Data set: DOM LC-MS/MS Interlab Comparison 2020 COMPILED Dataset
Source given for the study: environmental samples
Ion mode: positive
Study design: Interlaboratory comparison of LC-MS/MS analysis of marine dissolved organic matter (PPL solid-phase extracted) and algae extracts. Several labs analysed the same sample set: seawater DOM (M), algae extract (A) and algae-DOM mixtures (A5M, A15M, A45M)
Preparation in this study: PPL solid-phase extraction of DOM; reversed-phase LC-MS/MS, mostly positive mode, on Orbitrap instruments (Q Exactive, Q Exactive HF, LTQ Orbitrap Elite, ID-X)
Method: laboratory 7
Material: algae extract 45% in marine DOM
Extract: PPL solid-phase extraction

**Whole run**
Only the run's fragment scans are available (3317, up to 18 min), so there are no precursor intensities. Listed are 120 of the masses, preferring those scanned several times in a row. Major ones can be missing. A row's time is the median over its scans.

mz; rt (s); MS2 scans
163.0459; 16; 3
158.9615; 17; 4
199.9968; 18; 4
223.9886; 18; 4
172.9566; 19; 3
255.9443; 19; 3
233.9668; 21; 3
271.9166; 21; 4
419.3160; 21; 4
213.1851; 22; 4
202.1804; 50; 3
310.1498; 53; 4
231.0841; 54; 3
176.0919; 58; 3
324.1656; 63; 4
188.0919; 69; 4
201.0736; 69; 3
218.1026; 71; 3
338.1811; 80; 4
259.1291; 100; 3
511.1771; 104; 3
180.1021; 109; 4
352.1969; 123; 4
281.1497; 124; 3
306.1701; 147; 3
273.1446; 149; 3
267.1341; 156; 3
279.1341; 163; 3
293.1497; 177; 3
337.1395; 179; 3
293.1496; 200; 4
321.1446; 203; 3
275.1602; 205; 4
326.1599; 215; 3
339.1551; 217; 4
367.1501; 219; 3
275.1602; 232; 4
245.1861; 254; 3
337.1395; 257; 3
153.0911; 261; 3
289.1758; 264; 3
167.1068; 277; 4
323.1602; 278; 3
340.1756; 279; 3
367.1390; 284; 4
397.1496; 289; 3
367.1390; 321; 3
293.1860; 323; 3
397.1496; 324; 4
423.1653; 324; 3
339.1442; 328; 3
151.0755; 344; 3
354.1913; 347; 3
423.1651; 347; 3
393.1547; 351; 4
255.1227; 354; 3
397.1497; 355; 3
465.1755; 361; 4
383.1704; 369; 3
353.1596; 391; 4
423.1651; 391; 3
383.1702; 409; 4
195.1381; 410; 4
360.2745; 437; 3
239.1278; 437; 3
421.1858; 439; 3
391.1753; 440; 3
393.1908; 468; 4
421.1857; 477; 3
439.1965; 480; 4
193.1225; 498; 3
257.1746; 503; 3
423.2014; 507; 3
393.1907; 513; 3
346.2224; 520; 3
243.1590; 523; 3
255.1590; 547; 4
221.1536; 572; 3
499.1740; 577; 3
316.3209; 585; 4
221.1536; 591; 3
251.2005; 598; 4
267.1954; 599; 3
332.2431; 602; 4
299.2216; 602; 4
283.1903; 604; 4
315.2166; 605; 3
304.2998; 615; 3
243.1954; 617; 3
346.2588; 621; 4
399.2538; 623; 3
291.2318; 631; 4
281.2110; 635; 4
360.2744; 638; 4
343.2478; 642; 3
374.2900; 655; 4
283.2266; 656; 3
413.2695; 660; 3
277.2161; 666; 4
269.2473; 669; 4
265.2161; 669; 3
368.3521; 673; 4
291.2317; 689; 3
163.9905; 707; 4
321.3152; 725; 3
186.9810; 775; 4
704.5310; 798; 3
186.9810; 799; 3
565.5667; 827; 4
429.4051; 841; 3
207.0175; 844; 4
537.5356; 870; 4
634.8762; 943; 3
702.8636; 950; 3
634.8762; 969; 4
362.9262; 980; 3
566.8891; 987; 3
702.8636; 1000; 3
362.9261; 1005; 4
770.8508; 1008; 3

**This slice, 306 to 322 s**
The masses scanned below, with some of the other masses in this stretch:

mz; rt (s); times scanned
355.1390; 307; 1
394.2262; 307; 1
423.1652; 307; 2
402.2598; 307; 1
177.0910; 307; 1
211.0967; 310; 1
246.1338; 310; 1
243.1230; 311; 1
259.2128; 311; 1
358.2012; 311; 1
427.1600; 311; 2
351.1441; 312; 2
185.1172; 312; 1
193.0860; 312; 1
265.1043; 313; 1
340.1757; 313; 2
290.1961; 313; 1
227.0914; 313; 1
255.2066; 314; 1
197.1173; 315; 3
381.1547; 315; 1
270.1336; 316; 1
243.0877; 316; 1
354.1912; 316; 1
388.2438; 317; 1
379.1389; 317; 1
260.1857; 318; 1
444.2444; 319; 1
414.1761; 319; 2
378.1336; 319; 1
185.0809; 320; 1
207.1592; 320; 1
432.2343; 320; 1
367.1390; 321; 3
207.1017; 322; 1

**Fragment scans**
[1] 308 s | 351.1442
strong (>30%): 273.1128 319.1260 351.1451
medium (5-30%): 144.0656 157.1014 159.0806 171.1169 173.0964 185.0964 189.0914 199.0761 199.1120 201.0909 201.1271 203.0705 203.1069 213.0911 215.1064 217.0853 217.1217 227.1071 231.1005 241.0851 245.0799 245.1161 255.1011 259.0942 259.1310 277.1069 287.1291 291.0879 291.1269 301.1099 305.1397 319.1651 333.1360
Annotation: Mass differences fit CH2O2 to 305.1397, CH2O2 + H2O to 287.1291, C6H10O5 to 189.0914. Fragments: 305.1397 C17H21O5+, 287.1291 C17H19O4+, 273.1128 C16H17O4+, 227.1071 C15H15O2+, 213.0911 C14H13O2+, 185.0964 C13H13O+. Ion C18H23O7+, likely [M+H]+ of C18H22O7; structure open. Estimated probability 0.89.

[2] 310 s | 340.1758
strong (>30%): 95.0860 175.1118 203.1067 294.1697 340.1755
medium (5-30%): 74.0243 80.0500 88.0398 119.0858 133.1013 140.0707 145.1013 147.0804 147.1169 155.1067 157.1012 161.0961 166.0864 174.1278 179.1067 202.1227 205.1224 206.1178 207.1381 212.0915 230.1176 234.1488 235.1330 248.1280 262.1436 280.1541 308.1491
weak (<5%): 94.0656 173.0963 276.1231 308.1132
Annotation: Peaks explained: 207.1381 C13H19O2+, 203.1067 C13H15O2+, 202.1227 C13H16NO+, 175.1118 C12H15O+, 95.0860 C7H11+, 80.0500 C5H6N+. Ion C17H26NO6+, likely [M+H]+ of C17H25NO6; structure open. Estimated probability 0.97. Class: Carboxylic acids and derivatives.

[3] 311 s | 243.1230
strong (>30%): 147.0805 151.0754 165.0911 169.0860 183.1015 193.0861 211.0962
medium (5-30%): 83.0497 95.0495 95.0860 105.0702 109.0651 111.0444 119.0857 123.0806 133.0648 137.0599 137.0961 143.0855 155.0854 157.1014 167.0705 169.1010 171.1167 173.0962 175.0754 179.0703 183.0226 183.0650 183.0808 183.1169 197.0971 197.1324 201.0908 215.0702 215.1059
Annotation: Fragment formulas: 211.0962 C11H15O4+, 193.0861 C11H13O3+, 183.1015 C10H15O3+, 169.0860 C9H13O3+, 165.0911 C10H13O2+, 151.0754 C9H11O2+. Ion C12H19O5+, likely [M+H]+ of C12H18O5; structure open. Estimated probability 0.95.

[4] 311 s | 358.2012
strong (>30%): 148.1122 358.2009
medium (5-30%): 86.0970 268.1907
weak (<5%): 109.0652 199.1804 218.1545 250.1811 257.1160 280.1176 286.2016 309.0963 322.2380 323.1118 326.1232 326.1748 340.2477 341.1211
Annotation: Assigned ions: 148.1122 C10H14N+, 86.0970 C5H12N+. Ion formula probably C21H28NO4+. Estimated probability 0.67.

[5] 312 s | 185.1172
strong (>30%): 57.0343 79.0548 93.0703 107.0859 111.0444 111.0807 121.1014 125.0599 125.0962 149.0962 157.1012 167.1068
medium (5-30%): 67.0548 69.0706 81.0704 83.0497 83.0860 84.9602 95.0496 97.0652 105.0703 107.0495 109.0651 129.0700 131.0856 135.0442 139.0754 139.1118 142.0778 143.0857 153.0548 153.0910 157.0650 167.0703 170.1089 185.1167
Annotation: Mass differences fit H2O to 167.1068, 2 H2O to 149.0962, C2H4O2 to 125.0962, CH2O2 + H2O to 121.1014. Assigned product ions: 149.0962 C10H13O+, 107.0859 C8H11+, 57.0343 C3H5O+. Ion C10H17O3+, likely [M+H]+ of C10H16O3; structure open. Estimated probability 0.80.

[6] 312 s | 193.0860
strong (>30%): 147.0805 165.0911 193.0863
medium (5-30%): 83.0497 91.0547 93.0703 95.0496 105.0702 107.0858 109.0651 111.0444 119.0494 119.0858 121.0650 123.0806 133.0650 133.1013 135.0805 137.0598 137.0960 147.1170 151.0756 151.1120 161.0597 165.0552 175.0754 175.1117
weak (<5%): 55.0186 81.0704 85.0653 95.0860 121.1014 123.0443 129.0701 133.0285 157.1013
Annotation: Mass differences fit CO to 165.0911, CH2O2 to 147.0805, C2H4O2 to 133.0650, C2H2O3 to 119.0858. The ion is C11H13O3+. This scan alone may not settle the call. Estimated probability 0.98.

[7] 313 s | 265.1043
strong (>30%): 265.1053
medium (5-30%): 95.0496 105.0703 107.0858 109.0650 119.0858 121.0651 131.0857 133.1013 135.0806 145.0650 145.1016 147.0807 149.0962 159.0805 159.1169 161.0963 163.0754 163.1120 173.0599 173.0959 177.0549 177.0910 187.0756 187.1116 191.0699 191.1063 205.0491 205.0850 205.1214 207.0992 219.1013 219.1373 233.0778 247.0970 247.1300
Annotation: Elutes with scan 3, and together they fit one molecule, C12H18O5, as [M+H]+ there and [M+Na]+ here. The ion is then C12H18NaO5+.

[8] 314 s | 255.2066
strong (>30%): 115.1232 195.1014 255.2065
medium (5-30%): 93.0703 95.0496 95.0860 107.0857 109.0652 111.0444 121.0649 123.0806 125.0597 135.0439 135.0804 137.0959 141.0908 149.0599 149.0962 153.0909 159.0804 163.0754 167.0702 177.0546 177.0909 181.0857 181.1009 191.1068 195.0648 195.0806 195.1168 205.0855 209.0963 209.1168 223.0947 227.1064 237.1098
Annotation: Peaks explained: 141.0908 C8H13O2+, 135.0804 C9H11O+, 123.0806 C8H11O+, 115.1232 C6H15N2+. Ion formula probably C14H27N2O2+.

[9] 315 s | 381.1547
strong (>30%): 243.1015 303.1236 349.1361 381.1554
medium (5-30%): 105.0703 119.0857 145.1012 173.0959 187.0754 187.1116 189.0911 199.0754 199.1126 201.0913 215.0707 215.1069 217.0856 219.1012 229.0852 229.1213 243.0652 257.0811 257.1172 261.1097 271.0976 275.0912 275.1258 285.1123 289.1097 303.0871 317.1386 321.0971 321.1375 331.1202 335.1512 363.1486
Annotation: Mass differences fit CH2O2 to 335.1512, CH2O2 + H2O to 317.1386, C6H12O6 to 201.0913. Assigned ions: 303.1236 C17H19O5+, 243.1015 C15H15O3+. Ion C19H25O8+, likely [M+H]+ of C19H24O8; structure open. Estimated probability 0.93.

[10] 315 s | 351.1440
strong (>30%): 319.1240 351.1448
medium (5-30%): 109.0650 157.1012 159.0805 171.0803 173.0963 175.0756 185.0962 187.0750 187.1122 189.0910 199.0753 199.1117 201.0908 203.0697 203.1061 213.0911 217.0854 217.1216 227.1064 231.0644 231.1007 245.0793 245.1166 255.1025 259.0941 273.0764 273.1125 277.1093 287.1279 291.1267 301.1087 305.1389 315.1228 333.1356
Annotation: Mass differences fit 2 H2O to 315.1228, CH2O2 to 305.1389, CH2O2 + H2O to 287.1279, C6H10O5 to 189.0910. Ion C18H23O7+, likely [M+H]+ of C18H22O7; structure open. Estimated probability 0.89.

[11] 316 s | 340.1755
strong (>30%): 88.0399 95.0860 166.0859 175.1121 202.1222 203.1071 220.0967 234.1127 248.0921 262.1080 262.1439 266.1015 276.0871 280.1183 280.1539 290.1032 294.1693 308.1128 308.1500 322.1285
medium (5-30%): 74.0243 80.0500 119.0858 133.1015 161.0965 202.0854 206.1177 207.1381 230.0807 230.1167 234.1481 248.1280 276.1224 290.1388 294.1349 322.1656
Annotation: Mass differences fit H2O to 322.1656, CH4O to 308.1500, C2H6O to 294.1349. Fragments: 280.1183 C14H18NO5+, 262.1439 C15H20NO3+, 262.1080 C14H16NO4+. The ion is C17H26NO6+. Estimated probability 0.94.

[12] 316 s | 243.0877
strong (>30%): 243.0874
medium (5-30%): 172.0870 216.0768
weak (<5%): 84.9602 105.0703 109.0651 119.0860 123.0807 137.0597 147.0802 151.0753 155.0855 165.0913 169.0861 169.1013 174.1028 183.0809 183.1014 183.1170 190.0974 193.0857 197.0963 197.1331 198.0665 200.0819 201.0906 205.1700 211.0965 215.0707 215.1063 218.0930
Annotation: Mass differences fit HCN to 216.0768, HNCO to 200.0819, CH3NO to 198.0665. Assigned ions: 216.0768 C11H10N3O2+, 200.0819 C11H10N3O+, 172.0870 C10H10N3+. Likely lumichrome, Cc1cc2nc3[nH]c(=O)[nH]c(=O)c3nc2cc1C or a close isomer (C12H10N4O2, [M+H]+). Estimated probability 0.86.

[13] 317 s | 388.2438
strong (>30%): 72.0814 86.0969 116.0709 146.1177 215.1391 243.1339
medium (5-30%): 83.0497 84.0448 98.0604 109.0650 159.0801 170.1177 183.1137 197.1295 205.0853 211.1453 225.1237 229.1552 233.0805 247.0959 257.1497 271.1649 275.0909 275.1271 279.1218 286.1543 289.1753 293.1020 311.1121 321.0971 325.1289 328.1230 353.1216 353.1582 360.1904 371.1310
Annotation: Peaks explained: 215.1391 C10H19N2O3+, 86.0969 C5H12N+. Ion formula probably C18H34N3O6+. Estimated probability 0.83.

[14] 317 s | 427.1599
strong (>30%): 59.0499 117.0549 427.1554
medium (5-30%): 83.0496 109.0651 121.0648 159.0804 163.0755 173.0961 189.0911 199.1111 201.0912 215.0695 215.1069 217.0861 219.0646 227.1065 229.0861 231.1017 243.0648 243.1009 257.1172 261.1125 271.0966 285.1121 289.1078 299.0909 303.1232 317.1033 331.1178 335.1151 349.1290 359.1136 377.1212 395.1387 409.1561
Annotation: Ion formula probably C20H27O10+. Estimated probability 0.65.

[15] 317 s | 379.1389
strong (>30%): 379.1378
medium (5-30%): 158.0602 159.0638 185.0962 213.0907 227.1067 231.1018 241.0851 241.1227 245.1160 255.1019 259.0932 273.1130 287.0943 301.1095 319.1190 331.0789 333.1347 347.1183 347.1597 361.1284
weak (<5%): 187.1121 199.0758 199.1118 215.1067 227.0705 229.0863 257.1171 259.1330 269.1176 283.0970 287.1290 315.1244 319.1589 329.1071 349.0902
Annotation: Mass differences fit H2O to 361.1284, CH2O2 to 333.1347, C2H4O2 to 319.1190, CH2O2 + H2O to 315.1244. The ion is C19H23O8+. This scan alone may not settle the call. Estimated probability 0.98.

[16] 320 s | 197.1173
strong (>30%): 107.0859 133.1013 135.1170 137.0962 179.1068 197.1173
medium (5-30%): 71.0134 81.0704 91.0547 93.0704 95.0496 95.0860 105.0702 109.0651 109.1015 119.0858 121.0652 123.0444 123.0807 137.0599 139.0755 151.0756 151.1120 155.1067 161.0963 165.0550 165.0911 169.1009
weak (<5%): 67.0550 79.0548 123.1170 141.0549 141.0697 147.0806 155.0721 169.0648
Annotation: Neutral losses: H2O (water) to 179.1068. [M+H]+ of C11H16O3. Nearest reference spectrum Loliolide, CC1(C)CC(O)CC2(C)OC(=O)C=C12; the fit is partial, so an isomer is as likely.

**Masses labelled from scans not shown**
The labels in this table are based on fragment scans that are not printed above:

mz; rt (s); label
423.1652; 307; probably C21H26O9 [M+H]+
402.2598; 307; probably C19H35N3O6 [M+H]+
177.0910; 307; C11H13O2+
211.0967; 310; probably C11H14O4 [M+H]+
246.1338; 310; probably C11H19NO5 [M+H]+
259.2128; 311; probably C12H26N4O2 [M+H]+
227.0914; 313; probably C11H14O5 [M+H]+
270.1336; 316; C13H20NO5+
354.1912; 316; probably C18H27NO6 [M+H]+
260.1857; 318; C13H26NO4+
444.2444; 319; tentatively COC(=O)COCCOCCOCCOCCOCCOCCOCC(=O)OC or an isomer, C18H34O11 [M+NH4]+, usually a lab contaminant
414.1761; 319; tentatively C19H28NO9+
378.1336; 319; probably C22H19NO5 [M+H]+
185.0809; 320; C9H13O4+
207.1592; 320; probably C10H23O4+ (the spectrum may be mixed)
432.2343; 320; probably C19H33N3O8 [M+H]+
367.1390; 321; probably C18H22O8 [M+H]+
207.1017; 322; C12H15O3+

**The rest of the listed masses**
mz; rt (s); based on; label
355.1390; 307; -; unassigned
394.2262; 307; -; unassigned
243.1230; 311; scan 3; probably C12H18O5 [M+H]+
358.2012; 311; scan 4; tentatively C21H28NO4+
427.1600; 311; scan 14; tentatively C20H27O10+
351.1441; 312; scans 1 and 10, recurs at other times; probably C18H22O7 [M+H]+ (perhaps background, or a peak's tail)
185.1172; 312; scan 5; probably C10H16O3 [M+H]+
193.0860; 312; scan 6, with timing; probably [M+H-H2O]+ of the molecule that gives 211.0967 (C11H14O4)
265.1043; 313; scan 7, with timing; probably [M+Na]+ of the molecule that gives 243.1230 (C12H18O5)
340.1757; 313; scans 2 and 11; probably C17H25NO6 [M+H]+
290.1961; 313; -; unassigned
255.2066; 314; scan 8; tentatively C14H27N2O2+
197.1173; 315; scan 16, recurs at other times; tentatively Loliolide or an isomer, C11H16O3 [M+H]+ (perhaps background, or a peak's tail)
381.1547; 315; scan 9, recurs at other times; probably C19H24O8 [M+H]+ (perhaps background, or a peak's tail)
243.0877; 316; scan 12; likely lumichrome or an isomer, C12H10N4O2 [M+H]+
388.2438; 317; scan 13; tentatively C18H34N3O6+
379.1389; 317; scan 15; probably C19H23O8+

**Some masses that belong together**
- At 310 s, 2 masses probably come from one molecule, C11H14O4: 211.0967 [M+H]+ and 193.0860 [M+H-H2O]+.
- At 311 s, 2 masses probably come from one molecule, C12H18O5: 243.1230 [M+H]+ and 265.1043 [M+Na]+.